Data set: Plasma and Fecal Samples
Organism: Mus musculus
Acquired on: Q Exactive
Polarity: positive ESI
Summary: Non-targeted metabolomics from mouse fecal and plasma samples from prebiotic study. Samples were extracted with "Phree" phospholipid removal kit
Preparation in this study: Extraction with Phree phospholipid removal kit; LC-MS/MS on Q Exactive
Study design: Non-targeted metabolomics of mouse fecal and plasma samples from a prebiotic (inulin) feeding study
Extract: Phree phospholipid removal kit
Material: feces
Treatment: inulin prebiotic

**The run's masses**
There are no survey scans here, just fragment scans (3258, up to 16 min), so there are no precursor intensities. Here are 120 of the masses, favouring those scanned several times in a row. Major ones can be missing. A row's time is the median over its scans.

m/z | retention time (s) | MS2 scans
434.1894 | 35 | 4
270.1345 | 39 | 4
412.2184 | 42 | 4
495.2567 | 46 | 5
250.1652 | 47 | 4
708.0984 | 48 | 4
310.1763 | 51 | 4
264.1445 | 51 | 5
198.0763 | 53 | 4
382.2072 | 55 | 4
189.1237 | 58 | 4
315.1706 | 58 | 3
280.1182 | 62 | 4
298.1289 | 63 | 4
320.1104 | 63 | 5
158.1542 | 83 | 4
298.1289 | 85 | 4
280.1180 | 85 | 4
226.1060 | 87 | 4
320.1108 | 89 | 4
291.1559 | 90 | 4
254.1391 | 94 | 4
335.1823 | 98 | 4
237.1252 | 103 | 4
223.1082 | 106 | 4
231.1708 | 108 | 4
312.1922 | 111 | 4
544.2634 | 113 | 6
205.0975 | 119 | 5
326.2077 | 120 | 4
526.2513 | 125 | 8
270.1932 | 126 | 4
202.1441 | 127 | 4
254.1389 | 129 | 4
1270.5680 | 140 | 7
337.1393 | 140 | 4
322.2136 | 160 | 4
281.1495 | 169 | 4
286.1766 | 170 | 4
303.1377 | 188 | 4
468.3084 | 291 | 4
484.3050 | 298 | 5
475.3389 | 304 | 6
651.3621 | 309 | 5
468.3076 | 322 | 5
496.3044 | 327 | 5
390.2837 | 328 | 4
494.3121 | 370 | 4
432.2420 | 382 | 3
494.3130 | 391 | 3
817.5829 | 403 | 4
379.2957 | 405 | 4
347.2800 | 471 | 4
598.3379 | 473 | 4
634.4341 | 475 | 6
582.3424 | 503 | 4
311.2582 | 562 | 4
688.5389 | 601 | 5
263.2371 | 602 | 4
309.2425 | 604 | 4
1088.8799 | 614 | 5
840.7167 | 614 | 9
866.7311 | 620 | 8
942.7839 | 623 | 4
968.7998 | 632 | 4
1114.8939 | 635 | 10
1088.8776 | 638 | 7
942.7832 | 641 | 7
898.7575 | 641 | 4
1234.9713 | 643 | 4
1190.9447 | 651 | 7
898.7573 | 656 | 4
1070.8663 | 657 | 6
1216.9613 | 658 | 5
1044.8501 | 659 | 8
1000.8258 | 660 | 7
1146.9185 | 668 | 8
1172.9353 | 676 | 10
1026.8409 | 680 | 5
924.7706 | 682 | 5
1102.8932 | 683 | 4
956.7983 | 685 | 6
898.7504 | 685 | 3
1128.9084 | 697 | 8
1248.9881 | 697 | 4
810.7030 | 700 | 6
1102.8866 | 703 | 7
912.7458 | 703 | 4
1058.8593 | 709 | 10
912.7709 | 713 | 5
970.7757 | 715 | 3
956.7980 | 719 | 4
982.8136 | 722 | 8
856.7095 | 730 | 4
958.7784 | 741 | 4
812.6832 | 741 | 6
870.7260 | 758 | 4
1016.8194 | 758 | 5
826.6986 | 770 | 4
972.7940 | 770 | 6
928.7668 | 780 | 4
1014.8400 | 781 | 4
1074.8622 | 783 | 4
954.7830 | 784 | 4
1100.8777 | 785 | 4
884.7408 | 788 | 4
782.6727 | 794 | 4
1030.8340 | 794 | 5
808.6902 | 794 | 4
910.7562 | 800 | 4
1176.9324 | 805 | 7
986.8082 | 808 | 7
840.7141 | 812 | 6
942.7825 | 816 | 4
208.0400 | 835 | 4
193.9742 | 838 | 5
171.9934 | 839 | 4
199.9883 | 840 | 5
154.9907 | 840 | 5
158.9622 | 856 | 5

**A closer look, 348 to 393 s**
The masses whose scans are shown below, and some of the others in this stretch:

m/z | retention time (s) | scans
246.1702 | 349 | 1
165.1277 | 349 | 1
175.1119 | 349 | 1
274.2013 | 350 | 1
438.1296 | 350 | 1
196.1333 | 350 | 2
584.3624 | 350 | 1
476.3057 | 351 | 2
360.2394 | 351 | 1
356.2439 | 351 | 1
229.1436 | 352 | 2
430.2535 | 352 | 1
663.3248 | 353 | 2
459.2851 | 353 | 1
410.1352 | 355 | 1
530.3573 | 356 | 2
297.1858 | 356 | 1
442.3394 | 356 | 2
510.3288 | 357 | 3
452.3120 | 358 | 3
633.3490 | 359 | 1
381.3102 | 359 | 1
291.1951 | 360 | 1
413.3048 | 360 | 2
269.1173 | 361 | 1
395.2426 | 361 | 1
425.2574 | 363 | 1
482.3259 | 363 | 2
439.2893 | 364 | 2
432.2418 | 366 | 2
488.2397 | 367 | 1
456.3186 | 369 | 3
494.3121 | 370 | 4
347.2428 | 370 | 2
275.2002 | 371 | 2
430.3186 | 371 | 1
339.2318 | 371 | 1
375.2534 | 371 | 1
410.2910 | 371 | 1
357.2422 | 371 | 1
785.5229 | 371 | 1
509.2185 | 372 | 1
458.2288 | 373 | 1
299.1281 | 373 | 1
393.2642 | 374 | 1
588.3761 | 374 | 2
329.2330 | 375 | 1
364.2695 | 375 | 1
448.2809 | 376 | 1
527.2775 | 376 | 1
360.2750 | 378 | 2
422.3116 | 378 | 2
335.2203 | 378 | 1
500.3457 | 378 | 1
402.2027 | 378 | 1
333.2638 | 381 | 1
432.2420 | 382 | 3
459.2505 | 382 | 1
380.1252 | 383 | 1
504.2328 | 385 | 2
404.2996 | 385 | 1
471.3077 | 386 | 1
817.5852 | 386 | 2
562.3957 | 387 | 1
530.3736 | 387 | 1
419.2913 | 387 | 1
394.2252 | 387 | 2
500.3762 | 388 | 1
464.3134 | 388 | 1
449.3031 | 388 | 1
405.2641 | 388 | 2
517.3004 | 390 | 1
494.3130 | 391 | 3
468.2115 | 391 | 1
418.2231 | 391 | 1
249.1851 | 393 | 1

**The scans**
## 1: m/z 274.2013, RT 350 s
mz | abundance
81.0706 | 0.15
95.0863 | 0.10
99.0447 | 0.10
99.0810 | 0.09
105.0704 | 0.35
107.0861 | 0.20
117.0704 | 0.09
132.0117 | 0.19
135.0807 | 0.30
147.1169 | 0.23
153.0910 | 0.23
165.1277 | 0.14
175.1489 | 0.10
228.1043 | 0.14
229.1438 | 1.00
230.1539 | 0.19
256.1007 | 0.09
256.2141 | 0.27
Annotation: Tentative composition C14H28NO4+. This scan alone may not settle the call.
Peak formulas, by exact mass: 229.1438: C12H21O4+ (loss of C2H7N); 175.1489: C13H19+; 165.1277: C11H17O+; 147.1169: C11H15+; 135.0807: C9H11O+; 117.0704: C9H9+; 107.0861: C8H11+; 105.0704: C8H9+; 99.0810: C6H11O+; 99.0447: C5H7O2+; 95.0863: C7H11+; 81.0706: C6H9+

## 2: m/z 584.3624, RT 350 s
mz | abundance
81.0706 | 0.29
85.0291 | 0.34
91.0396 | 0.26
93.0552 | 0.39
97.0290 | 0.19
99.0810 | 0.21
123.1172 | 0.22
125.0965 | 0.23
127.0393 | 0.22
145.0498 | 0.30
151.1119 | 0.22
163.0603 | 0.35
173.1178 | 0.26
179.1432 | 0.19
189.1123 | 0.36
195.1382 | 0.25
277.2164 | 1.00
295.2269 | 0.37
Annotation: Ion C27H54NO12+, likely [M+NH4]+ of C27H50O12; structure open.
Peak formulas, by exact mass: 295.2269: C18H31O3+; 277.2164: C18H29O2+; 195.1382: C12H19O2+; 189.1123: C9H17O4+; 179.1432: C12H19O+; 173.1178: C9H17O3+; 163.0603: C6H11O5+; 151.1119: C10H15O+; 145.0498: C6H9O4+; 127.0393: C6H7O3+; 125.0965: C8H13O+; 123.1172: C9H15+; 99.0810: C6H11O+; 97.0290: C5H5O2+; 93.0552: C3H9O3+; 91.0396: C3H7O3+; 85.0291: C4H5O2+; 81.0706: C6H9+

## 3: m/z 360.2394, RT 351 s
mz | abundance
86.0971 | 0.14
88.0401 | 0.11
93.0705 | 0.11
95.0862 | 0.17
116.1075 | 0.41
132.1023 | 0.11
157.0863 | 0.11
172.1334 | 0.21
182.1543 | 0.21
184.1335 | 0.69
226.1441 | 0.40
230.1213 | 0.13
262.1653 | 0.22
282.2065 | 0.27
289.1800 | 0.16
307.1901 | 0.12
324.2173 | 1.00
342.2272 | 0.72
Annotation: Tentative composition C18H34NO6+. This scan alone may not settle the call.
Peak formulas, by exact mass: 342.2272: C18H32NO5+ (loss of H2O); 324.2173: C18H30NO4+ (loss of 2 H2O); 307.1901: C18H27O4+ (loss of 2 H2O + NH3); 289.1800: C18H25O3+; 282.2065: C16H28NO3+ (loss of C2H6O3); 262.1653: C12H24NO5+ (loss of C6H10O); 226.1441: C12H20NO3+; 184.1335: C10H18NO2+; 182.1543: C11H20NO+; 172.1334: C9H18NO2+; 157.0863: C8H13O3+; 132.1023: C6H14NO2+; 116.1075: C6H14NO+; 95.0862: C7H11+; 93.0705: C7H9+; 88.0401: C3H6NO2+; 86.0971: C5H12N+

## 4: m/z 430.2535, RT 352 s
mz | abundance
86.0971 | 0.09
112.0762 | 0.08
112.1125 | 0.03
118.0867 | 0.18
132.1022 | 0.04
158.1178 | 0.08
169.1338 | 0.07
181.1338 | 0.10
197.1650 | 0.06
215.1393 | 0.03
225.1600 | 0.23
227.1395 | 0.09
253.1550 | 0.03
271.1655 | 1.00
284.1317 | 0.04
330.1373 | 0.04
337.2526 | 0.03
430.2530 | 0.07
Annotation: Low-mass fragments fit 158.1178 C8H16NO2+, 118.0867 C5H12NO2+, 112.0762 C6H10NO+, 86.0971 C5H12N+.

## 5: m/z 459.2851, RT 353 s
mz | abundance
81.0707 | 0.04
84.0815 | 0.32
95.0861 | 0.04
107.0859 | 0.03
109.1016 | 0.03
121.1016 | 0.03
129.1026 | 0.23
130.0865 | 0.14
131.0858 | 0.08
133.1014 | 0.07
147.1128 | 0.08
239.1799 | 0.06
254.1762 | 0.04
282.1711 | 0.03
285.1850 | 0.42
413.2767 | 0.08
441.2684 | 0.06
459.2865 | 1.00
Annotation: Ranked ion formulas (unconfirmed): C26H39N2O5+ 0.88. If right, neutral C26H38N2O5, [M+H]+. If C26H39N2O5+: fragments: 285.1850 C19H25O2+, 282.1711 C15H24NO4+, 254.1762 C14H24NO3+, 239.1799 C18H23+, 147.1128 C6H15N2O2+, 133.1014 C10H13+, 131.0858 C10H11+, 130.0865 C6H12NO2+, 129.1026 C6H13N2O+, 121.1016 C9H13+, 109.1016 C8H13+, 107.0859 C8H11+, 95.0861 C7H11+, 84.0815 C5H10N+, 81.0707 C6H9+.

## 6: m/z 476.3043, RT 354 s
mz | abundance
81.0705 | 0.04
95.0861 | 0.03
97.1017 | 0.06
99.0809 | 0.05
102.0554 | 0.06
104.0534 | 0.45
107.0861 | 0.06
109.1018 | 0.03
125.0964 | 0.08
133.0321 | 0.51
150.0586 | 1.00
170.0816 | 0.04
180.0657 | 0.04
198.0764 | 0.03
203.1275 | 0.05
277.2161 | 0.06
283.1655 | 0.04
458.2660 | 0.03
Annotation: Ranked ion formulas (unconfirmed): C24H46NO6S+ 0.82. If C24H46NO6S+: fragment formulas: 277.2161 C18H29O2+, 203.1275 C10H19O4+, 170.0816 C8H12NO3+, 150.0586 C5H12NO2S+, 133.0321 C5H9O2S+, 125.0964 C8H13O+, 107.0861 C8H11+, 104.0534 C4H10NS+, 102.0554 C4H8NO2+, 99.0809 C6H11O+, 97.1017 C7H13+.

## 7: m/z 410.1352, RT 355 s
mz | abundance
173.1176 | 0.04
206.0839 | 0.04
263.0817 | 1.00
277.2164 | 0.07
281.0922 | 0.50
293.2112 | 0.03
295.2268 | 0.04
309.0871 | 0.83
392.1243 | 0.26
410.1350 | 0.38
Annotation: Ion C21H20N3O6+, likely [M+H]+ of C21H19N3O6; structure open.
Peak formulas, by exact mass: 410.1350: precursor; 392.1243: C21H18N3O5+ (loss of H2O); 309.0871: C17H13N2O4+; 281.0922: C16H13N2O3+; 263.0817: C16H11N2O2+
Candidates for C21H19N3O6 [M+H]+, with the chance of each: 15% CC(O)C(NC(=O)c1cc2c([nH]c3ccccc32)c(-c2ccc(CO)o2)n1)C(=O)O (in silico); 85% none of these

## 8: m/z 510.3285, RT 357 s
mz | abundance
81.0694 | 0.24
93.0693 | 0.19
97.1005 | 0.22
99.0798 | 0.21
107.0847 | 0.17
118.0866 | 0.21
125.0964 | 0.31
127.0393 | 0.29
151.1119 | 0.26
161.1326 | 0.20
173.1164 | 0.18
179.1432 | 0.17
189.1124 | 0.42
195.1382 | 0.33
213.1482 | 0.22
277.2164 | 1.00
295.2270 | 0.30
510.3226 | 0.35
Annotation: Composition C24H48NO10+; not identified further.
Peak formulas, by exact mass: 510.3226: precursor; 277.2164: C18H29O2+; 213.1482: C12H21O3+; 195.1382: C12H19O2+; 189.1124: C9H17O4+; 179.1432: C12H19O+; 161.1326: C12H17+; 151.1119: C10H15O+; 127.0393: C6H7O3+; 125.0964: C8H13O+; 99.0798: C6H11O+; 97.1005: C7H13+; 93.0693: C7H9+; 81.0694: C6H9+

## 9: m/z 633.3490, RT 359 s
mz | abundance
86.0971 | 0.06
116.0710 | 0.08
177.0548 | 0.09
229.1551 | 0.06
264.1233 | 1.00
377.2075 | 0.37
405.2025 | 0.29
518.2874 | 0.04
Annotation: Low-mass fragments fit 116.0710 C5H10NO2+, 86.0971 C5H12N+.

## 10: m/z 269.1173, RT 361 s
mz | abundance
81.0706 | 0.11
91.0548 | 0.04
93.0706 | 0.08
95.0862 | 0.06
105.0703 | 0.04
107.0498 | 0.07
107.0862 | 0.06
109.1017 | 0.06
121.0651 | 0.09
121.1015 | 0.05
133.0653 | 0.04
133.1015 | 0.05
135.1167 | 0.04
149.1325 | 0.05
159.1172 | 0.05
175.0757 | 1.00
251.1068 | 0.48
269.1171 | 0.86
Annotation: Composition C17H17O3+; not identified further.
Peak formulas, by exact mass: 269.1171: precursor; 251.1068: C17H15O2+ (loss of H2O); 175.0757: C11H11O2+ (loss of C6H6O); 133.1015: C10H13+; 133.0653: C9H9O+; 121.1015: C9H13+; 121.0651: C8H9O+; 107.0862: C8H11+; 107.0498: C7H7O+; 105.0703: C8H9+; 95.0862: C7H11+; 93.0706: C7H9+; 91.0548: C7H7+; 81.0706: C6H9+

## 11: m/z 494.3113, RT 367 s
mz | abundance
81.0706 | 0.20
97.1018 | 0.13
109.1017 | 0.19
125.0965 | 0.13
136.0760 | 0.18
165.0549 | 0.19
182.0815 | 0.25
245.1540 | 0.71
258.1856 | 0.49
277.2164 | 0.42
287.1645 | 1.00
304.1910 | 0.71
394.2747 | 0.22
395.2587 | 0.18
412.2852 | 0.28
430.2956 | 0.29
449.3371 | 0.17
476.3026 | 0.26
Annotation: Composition C27H44NO7+; not identified further.
Peak formulas, by exact mass: 476.3026: C27H42NO6+ (loss of H2O); 430.2956: C26H40NO4+ (loss of CH2O2 + H2O); 412.2852: C26H38NO3+; 395.2587: C26H35O3+; 394.2747: C26H36NO2+; 304.1910: C18H26NO3+; 287.1645: C18H23O3+; 277.2164: C18H29O2+; 258.1856: C17H24NO+; 245.1540: C16H21O2+; 182.0815: C9H12NO3+; 165.0549: C9H9O3+; 136.0760: C8H10NO+; 125.0965: C8H13O+; 109.1017: C8H13+; 97.1018: C7H13+; 81.0706: C6H9+

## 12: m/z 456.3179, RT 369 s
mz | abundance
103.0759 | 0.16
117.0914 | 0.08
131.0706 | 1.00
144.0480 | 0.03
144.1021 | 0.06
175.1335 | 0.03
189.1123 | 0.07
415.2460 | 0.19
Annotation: Ion C21H46NO9+, likely [M+NH4]+ of C21H42O9; structure open. This scan alone may not settle the call.
Peak formulas, by exact mass: 189.1123: C9H17O4+; 131.0706: C6H11O3+; 117.0914: C6H13O2+; 103.0759: C5H11O2+
Candidates for C21H42O9 [M+NH4]+, with the chance of each: 14% CC(O)COC(C)COC(C)COC(C)COC(C)COC(C)COC(C)C(=O)O (in silico); 3% CC(O)COC(C)COC(C)COC(C)COC(C)COC(C)COCCC(=O)O; 83% none of these

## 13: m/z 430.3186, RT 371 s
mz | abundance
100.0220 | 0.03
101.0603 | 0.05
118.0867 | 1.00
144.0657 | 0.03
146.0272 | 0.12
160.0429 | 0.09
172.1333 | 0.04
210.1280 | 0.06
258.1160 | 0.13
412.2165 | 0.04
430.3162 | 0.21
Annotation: Low-mass fragments fit 118.0867 C5H12NO2+. Ranked ion formulas (unconfirmed): C23H44NO6+ 0.38.

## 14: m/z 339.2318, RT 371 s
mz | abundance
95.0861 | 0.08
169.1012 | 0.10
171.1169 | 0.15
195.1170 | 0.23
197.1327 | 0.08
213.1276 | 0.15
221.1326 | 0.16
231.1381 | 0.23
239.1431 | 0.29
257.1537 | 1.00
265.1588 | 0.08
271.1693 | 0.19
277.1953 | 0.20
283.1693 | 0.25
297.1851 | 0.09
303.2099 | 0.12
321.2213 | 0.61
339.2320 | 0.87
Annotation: Tentative composition C23H31O2+.
Peak formulas, by exact mass: 339.2320: precursor; 321.2213: C23H29O+ (loss of H2O); 297.1851: C20H25O2+ (loss of C3H6); 283.1693: C19H23O2+ (loss of C4H8); 277.1953: C21H25+ (loss of C2H6O2); 271.1693: C18H23O2+ (loss of C5H8); 265.1588: C19H21O+ (loss of C4H10O); 257.1537: C17H21O2+ (loss of C6H10); 239.1431: C17H19O+; 231.1381: C15H19O2+; 221.1326: C17H17+; 213.1276: C15H17O+; 197.1327: C15H17+; 195.1170: C15H15+; 171.1169: C13H15+; 169.1012: C13H13+; 95.0861: C7H11+

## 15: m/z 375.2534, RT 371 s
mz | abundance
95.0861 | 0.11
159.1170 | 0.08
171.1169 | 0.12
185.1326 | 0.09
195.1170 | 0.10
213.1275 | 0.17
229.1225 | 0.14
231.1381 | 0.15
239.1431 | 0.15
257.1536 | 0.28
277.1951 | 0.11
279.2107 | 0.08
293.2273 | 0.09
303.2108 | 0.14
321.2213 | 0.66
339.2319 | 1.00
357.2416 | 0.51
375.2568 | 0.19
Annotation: Composition C23H35O4+; not identified further. Likely class: Steroids and steroid derivatives.
Peak formulas, by exact mass: 375.2568: precursor; 339.2319: C23H31O2+ (loss of 2 H2O); 321.2213: C23H29O+ (loss of 3 H2O); 303.2108: C23H27+; 293.2273: C22H29+; 279.2107: C21H27+; 277.1951: C21H25+; 257.1536: C17H21O2+; 231.1381: C15H19O2+; 229.1225: C15H17O2+; 213.1275: C15H17O+; 195.1170: C15H15+; 185.1326: C14H17+; 171.1169: C13H15+; 159.1170: C12H15+; 95.0861: C7H11+

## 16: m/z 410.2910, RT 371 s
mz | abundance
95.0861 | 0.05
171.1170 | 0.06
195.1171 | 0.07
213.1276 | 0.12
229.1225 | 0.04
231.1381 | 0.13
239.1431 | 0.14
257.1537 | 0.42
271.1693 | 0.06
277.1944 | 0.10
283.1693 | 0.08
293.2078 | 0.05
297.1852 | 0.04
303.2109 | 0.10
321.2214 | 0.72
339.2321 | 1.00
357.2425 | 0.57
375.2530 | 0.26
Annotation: Composition C23H40NO5+; not identified further.
Peak formulas, by exact mass: 375.2530: C23H35O4+ (loss of H2O + NH3); 357.2425: C23H33O3+ (loss of 2 H2O + NH3); 339.2321: C23H31O2+; 321.2214: C23H29O+; 297.1852: C20H25O2+; 213.1276: C15H17O+; 195.1171: C15H15+; 171.1170: C13H15+; 95.0861: C7H11+

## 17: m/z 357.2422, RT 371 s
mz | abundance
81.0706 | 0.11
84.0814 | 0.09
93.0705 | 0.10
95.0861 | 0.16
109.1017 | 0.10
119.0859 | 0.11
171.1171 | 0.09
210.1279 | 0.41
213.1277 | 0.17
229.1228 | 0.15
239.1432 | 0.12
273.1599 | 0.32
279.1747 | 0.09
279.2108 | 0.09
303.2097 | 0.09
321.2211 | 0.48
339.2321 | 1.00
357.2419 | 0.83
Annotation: Composition C23H33O3+; not identified further.
Peak formulas, by exact mass: 357.2419: precursor; 339.2321: C23H31O2+ (loss of H2O); 321.2211: C23H29O+ (loss of 2 H2O); 279.2108: C21H27+ (loss of C2H6O3); 279.1747: C20H23O+; 239.1432: C17H19O+; 229.1228: C15H17O2+; 213.1277: C15H17O+; 171.1171: C13H15+; 119.0859: C9H11+; 109.1017: C8H13+; 95.0861: C7H11+; 93.0705: C7H9+; 81.0706: C6H9+

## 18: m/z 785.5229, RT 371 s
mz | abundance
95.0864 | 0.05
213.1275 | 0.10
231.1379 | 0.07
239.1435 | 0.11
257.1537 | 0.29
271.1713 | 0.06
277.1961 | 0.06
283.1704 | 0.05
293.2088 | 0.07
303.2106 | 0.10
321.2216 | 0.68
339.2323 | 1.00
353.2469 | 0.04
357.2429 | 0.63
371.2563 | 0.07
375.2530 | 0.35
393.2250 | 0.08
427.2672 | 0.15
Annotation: Tentative composition C46H73O10+.
Peak formulas, by exact mass: 375.2530: C23H35O4+; 357.2429: C23H33O3+; 353.2469: C24H33O2+; 339.2323: C23H31O2+; 321.2216: C23H29O+; 303.2106: C23H27+; 283.1704: C19H23O2+; 277.1961: C21H25+; 257.1537: C17H21O2+; 239.1435: C17H19O+; 231.1379: C15H19O2+; 213.1275: C15H17O+; 95.0864: C7H11+

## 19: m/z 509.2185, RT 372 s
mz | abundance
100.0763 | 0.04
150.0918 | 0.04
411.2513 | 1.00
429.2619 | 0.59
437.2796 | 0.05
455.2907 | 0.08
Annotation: Ion C24H38NaO8S+, likely [M+Na]+ of C24H38O8S; structure open.
Peak formulas, by exact mass: 429.2619: C24H38NaO5+ (loss of SO3); 411.2513: C24H36NaO4+ (loss of H2O4S)
Candidates for C24H38O8S [M+Na]+, with the chance of each: 6% CC(CCC(=O)O)C1CCC2C3C(OS(=O)(=O)O)CC4CC(=O)CCC4(C)C3CC(O)C12C; 4% CC(CCC(=O)O)C1CCC2C3C(O)C=C4CC(OS(=O)(=O)O)CCC4(C)C3CC(O)C12C (in silico); 90% none of these

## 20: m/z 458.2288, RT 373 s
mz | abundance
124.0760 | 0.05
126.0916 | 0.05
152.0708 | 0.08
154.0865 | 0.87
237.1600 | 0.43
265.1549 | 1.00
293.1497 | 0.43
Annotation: Level 4: C24H31N3O6 | [M+H]+.
Peak formulas, by exact mass: 293.1497: C15H21N2O4+; 265.1549: C14H21N2O3+; 237.1600: C13H21N2O2+; 154.0865: C8H12NO2+; 152.0708: C8H10NO2+; 126.0916: C7H12NO+; 124.0760: C7H10NO+

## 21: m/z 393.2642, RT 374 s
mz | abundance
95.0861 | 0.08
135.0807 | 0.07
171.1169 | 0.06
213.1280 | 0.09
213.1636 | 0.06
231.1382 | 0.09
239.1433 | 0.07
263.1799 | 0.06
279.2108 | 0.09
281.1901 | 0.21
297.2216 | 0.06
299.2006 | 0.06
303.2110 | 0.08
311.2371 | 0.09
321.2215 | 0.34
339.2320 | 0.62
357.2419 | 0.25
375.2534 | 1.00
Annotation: Ion C23H37O5+, likely [M+H]+ of C23H36O5; structure open.
Peak formulas, by exact mass: 375.2534: C23H35O4+ (loss of H2O); 357.2419: C23H33O3+ (loss of 2 H2O); 339.2320: C23H31O2+ (loss of 3 H2O); 321.2215: C23H29O+; 311.2371: C22H31O+; 303.2110: C23H27+; 299.2006: C20H27O2+; 297.2216: C21H29O+; 281.1901: C20H25O+; 279.2108: C21H27+; 263.1799: C20H23+; 231.1382: C15H19O2+; 213.1636: C16H21+; 213.1280: C15H17O+; 171.1169: C13H15+; 135.0807: C9H11O+; 95.0861: C7H11+
Candidates for C23H36O5 [M+H]+, with the chance of each: 17% CC(CC(=O)O)C1CCC2C3C(=O)CC4CC(O)CCC4(C)C3CC(O)C12C; 12% 20,22-dihydrodigoxigenin, CC12CCC(O)CC1CCC1C2CC(O)C2(C)C(C3COC(=O)C3)CCC12O; 71% none of these

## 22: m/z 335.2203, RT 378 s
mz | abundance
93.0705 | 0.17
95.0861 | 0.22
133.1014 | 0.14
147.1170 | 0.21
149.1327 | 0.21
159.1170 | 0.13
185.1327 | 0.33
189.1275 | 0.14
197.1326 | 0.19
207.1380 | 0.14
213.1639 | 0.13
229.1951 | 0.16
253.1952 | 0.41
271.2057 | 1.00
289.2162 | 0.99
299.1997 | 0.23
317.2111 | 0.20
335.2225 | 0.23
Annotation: Ion C20H31O4+, likely [M+H]+ of C20H30O4; structure open.
Peak formulas, by exact mass: 335.2225: precursor; 317.2111: C20H29O3+ (loss of H2O); 289.2162: C19H29O2+ (loss of CH2O2); 271.2057: C19H27O+ (loss of CH2O2 + H2O); 253.1952: C19H25+; 229.1951: C17H25+; 213.1639: C16H21+; 207.1380: C13H19O2+; 189.1275: C13H17O+; 185.1327: C14H17+; 159.1170: C12H15+; 149.1327: C11H17+; 147.1170: C11H15+; 133.1014: C10H13+; 95.0861: C7H11+; 93.0705: C7H9+
Candidates for C20H30O4 [M+H]+, with the chance of each: 9% Agathic acid, C=C1CCC2C(C)(C(=O)O)CCCC2(C)C1CCC(C)=CC(=O)O; 9% C=CC1(C)CC(O)C2(CCC3C(C)(C(=O)O)CCCC3(C)C2=O)C1; 7% CC1(C(=O)O)CCCC2(C)C3CCC4CC3(CCC12)CC4C(=O)O; 75% none of these

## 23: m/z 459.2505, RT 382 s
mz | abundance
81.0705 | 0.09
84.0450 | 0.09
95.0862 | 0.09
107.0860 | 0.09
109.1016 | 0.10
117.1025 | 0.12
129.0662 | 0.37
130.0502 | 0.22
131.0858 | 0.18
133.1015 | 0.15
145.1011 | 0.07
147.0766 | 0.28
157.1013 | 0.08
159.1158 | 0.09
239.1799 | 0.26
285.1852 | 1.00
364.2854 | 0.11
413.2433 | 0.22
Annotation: Tentative composition C25H35N2O6+.
Peak formulas, by exact mass: 413.2433: C24H33N2O4+ (loss of CH2O2); 285.1852: C19H25O2+; 239.1799: C18H23+; 157.1013: C12H13+; 147.0766: C5H11N2O3+; 145.1011: C11H13+; 133.1015: C10H13+; 131.0858: C10H11+; 130.0502: C5H8NO3+; 129.0662: C5H9N2O2+; 117.1025: C5H13N2O+; 109.1016: C8H13+; 107.0860: C8H11+; 95.0862: C7H11+; 84.0450: C4H6NO+; 81.0705: C6H9+

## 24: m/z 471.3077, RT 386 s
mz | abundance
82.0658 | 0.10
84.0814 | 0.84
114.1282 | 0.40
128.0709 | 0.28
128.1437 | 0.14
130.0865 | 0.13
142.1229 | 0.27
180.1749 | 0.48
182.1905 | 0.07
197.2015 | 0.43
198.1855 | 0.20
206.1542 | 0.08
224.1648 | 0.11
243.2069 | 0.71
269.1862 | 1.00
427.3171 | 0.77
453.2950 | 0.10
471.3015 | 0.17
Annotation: Ion C24H43N2O7+, likely [M+H]+ of C24H42N2O7; structure open. This scan alone may not settle the call.
Peak formulas, by exact mass: 453.2950: C24H41N2O6+ (loss of H2O); 427.3171: C23H43N2O5+ (loss of CO2); 269.1862: C14H25N2O3+; 243.2069: C13H27N2O2+; 224.1648: C13H22NO2+; 206.1542: C13H20NO+; 198.1855: C12H24NO+; 197.2015: C12H25N2+; 182.1905: C12H24N+; 180.1749: C12H22N+; 142.1229: C8H16NO+; 130.0865: C6H12NO2+; 128.1437: C8H18N+; 128.0709: C6H10NO2+; 114.1282: C7H16N+; 84.0814: C5H10N+; 82.0658: C5H8N+

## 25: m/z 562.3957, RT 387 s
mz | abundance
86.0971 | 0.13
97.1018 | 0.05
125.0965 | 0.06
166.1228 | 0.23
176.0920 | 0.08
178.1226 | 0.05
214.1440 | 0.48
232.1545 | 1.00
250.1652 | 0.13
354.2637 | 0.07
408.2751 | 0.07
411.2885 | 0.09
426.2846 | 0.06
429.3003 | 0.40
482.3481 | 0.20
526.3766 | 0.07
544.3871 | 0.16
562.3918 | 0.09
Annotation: Ion C29H56NO9+, likely [M+H]+ of C29H55NO9; structure open.
Peak formulas, by exact mass: 562.3918: precursor; 544.3871: C29H54NO8+ (loss of H2O); 526.3766: C29H52NO7+ (loss of 2 H2O); 482.3481: C27H48NO6+; 429.3003: C27H41O4+; 354.2637: C20H36NO4+; 250.1652: C11H24NO5+; 232.1545: C11H22NO4+; 214.1440: C11H20NO3+; 178.1226: C11H16NO+; 176.0920: C7H14NO4+; 166.1228: C10H16NO+; 125.0965: C8H13O+; 97.1018: C7H13+; 86.0971: C5H12N+

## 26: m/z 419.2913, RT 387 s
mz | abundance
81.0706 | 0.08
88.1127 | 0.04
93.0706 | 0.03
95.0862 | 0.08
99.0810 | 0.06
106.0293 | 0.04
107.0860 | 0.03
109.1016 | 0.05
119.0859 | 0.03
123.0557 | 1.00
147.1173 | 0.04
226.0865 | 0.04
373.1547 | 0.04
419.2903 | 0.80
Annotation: Ion C24H39N2O4+; neutral C24H38N2O4, RDBE 7; structure open.
Peak formulas, by exact mass: 419.2903: precursor; 226.0865: C14H12NO2+; 123.0557: C6H7N2O+; 109.1016: C8H13+; 106.0293: C6H4NO+; 99.0810: C6H11O+; 95.0862: C7H11+; 81.0706: C6H9+

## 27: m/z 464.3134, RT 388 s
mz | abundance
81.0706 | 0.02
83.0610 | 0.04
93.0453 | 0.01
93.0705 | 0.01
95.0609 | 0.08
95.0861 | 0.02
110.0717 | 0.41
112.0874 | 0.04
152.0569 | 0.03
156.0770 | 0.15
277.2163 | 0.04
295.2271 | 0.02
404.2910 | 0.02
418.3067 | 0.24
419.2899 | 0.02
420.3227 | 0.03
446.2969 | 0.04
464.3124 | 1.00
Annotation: Composition C25H42N3O5+; not identified further.
Peak formulas, by exact mass: 464.3124: precursor; 420.3227: C24H42N3O3+ (loss of CO2); 418.3067: C24H40N3O3+ (loss of CH2O2); 295.2271: C18H31O3+; 277.2163: C18H29O2+; 156.0770: C6H10N3O2+; 112.0874: C5H10N3+; 110.0717: C5H8N3+; 95.0861: C7H11+; 95.0609: C5H7N2+; 83.0610: C4H7N2+; 81.0706: C6H9+

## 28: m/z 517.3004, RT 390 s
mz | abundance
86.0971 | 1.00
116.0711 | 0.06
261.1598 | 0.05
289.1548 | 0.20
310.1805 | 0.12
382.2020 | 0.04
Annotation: Low-mass fragments fit 116.0711 C5H10NO2+, 86.0971 C5H12N+.

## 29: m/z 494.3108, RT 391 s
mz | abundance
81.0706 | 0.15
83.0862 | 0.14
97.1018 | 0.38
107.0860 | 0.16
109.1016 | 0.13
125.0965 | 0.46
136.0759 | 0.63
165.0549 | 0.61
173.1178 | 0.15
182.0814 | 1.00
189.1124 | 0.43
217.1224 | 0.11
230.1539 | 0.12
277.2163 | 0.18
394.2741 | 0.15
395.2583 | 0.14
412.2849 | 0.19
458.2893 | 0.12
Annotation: Ion C27H44NO7+, likely [M+H]+ of C27H43NO7; structure open.
Peak formulas, by exact mass: 458.2893: C27H40NO5+ (loss of 2 H2O); 412.2849: C26H38NO3+; 395.2583: C26H35O3+; 394.2741: C26H36NO2+; 277.2163: C18H29O2+; 230.1539: C15H20NO+; 217.1224: C14H17O2+; 189.1124: C9H17O4+; 182.0814: C9H12NO3+; 173.1178: C9H17O3+; 165.0549: C9H9O3+; 136.0759: C8H10NO+; 125.0965: C8H13O+; 109.1016: C8H13+; 107.0860: C8H11+; 97.1018: C7H13+; 83.0862: C6H11+; 81.0706: C6H9+

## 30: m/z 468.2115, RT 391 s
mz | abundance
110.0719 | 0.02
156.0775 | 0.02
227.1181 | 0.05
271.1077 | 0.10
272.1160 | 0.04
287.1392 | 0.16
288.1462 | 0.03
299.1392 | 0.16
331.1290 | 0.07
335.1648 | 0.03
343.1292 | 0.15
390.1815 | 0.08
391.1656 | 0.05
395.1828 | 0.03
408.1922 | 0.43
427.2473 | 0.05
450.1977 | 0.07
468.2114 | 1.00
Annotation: Ion C25H30N3O6+, likely [M+H]+ of C25H29N3O6; structure open.
Peak formulas, by exact mass: 468.2114: precursor; 408.1922: C23H26N3O4+ (loss of C2H4O2); 391.1656: C23H23N2O4+ (loss of C2H7NO2); 390.1815: C23H24N3O3+ (loss of C2H6O3); 343.1292: C18H19N2O5+; 335.1648: C22H23O3+; 331.1290: C17H19N2O5+; 299.1392: C17H19N2O3+; 288.1462: C13H22NO6+; 287.1392: C16H19N2O3+; 271.1077: C15H15N2O3+; 227.1181: C14H15N2O+; 156.0775: C6H10N3O2+; 110.0719: C5H8N3+
Candidates for C25H29N3O6 [M+H]+, with the chance of each: 10% CCC1=C(C)C(=Cc2[nH]c(C=C3NC(=O)C(C)=C3CCC(=O)O)c(CCC(=O)O)c2C)NC1=O (in silico); 3% CCC1=C(C)C(=O)NC1=Cc1[nH]c(C=C2NC(=O)C(C)=C2CCC(=O)O)c(CCC(=O)O)c1C (in silico); 87% none of these

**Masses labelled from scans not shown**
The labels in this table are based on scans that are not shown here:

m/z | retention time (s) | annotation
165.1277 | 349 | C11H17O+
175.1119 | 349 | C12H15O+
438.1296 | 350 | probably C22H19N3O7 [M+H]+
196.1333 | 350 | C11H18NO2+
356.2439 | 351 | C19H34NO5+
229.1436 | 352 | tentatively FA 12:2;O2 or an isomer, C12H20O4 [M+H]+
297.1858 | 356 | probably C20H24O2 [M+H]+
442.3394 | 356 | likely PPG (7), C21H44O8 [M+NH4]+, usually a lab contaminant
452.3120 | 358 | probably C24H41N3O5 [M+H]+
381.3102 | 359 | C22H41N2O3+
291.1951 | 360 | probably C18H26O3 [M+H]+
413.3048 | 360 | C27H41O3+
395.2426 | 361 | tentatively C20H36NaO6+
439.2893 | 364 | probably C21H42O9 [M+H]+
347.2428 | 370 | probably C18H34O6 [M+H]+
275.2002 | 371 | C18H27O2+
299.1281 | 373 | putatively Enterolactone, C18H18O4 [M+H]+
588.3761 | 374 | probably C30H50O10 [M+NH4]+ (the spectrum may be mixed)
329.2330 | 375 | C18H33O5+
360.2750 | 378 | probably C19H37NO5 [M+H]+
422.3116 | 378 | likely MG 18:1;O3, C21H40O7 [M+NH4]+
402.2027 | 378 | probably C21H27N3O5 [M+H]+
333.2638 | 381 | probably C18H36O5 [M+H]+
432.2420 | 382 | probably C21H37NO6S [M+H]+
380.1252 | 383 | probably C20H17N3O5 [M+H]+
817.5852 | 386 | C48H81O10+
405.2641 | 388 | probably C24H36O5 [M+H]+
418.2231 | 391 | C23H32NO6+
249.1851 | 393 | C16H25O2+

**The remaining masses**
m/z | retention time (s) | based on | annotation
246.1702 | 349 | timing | probably [M+NH4]+ of the molecule that gives 229.1436 (tentatively FA 12:2;O2 or an isomer)
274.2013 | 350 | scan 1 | tentatively C14H28NO4+
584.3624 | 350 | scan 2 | probably C27H50O12 [M+NH4]+
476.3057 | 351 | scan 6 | unlabelled
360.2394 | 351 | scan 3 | tentatively C18H34NO6+
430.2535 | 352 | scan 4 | unlabelled
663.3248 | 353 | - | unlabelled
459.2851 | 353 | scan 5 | unlabelled
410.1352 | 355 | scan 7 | probably C21H19N3O6 [M+H]+
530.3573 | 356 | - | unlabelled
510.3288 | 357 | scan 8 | C24H48NO10+
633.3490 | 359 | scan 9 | unlabelled
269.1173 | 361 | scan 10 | C17H17O3+
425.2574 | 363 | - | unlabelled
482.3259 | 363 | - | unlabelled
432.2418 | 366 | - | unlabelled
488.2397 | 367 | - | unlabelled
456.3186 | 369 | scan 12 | probably C21H42O9 [M+NH4]+
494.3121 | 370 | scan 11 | C27H44NO7+
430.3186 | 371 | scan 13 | unlabelled
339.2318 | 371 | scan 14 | tentatively C23H31O2+
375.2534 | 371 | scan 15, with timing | probably [M+H-H2O]+ of the molecule that gives 393.2642 (C23H36O5)
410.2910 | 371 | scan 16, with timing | probably [M+NH4]+ of the molecule that gives 393.2642 (C23H36O5)
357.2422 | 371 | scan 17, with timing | probably [M+H-2H2O]+ of the molecule that gives 393.2642 (C23H36O5)
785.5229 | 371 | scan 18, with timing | probably [2M+H]+ of the molecule that gives 393.2642 (C23H36O5)
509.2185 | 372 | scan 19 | probably C24H38O8S [M+Na]+
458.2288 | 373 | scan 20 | probably C24H31N3O6 [M+H]+
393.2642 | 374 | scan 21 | probably C23H36O5 [M+H]+
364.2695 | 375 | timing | probably [M+NH4]+ of the molecule that gives 347.2428 (C18H34O6)
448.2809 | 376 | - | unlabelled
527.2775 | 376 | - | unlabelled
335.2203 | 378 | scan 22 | probably C20H30O4 [M+H]+
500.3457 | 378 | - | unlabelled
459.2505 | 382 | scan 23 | tentatively C25H35N2O6+
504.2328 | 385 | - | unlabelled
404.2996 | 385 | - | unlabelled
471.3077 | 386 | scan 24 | probably C24H42N2O7 [M+H]+
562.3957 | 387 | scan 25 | probably C29H55NO9 [M+H]+
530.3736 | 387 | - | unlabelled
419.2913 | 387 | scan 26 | C24H39N2O4+
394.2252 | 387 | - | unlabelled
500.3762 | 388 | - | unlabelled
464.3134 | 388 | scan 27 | C25H42N3O5+
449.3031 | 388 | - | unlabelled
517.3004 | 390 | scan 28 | unlabelled
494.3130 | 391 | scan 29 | probably C27H43NO7 [M+H]+
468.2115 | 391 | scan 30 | probably C25H29N3O6 [M+H]+

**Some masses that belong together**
- At 352 s, 2 masses probably come from one molecule, tentatively FA 12:2;O2 or an isomer (C12H20O4): 229.1436 [M+H]+ and 246.1702 [M+NH4]+.
- At 370 s, 2 masses probably come from one molecule, C18H34O6: 347.2428 [M+H]+ and 364.2695 [M+NH4]+.
- At 374 s, 5 masses probably come from one molecule, C23H36O5: 393.2642 [M+H]+, 410.2910 [M+NH4]+, 375.2534 [M+H-H2O]+, 357.2422 [M+H-2H2O]+ and 785.5229 [2M+H]+.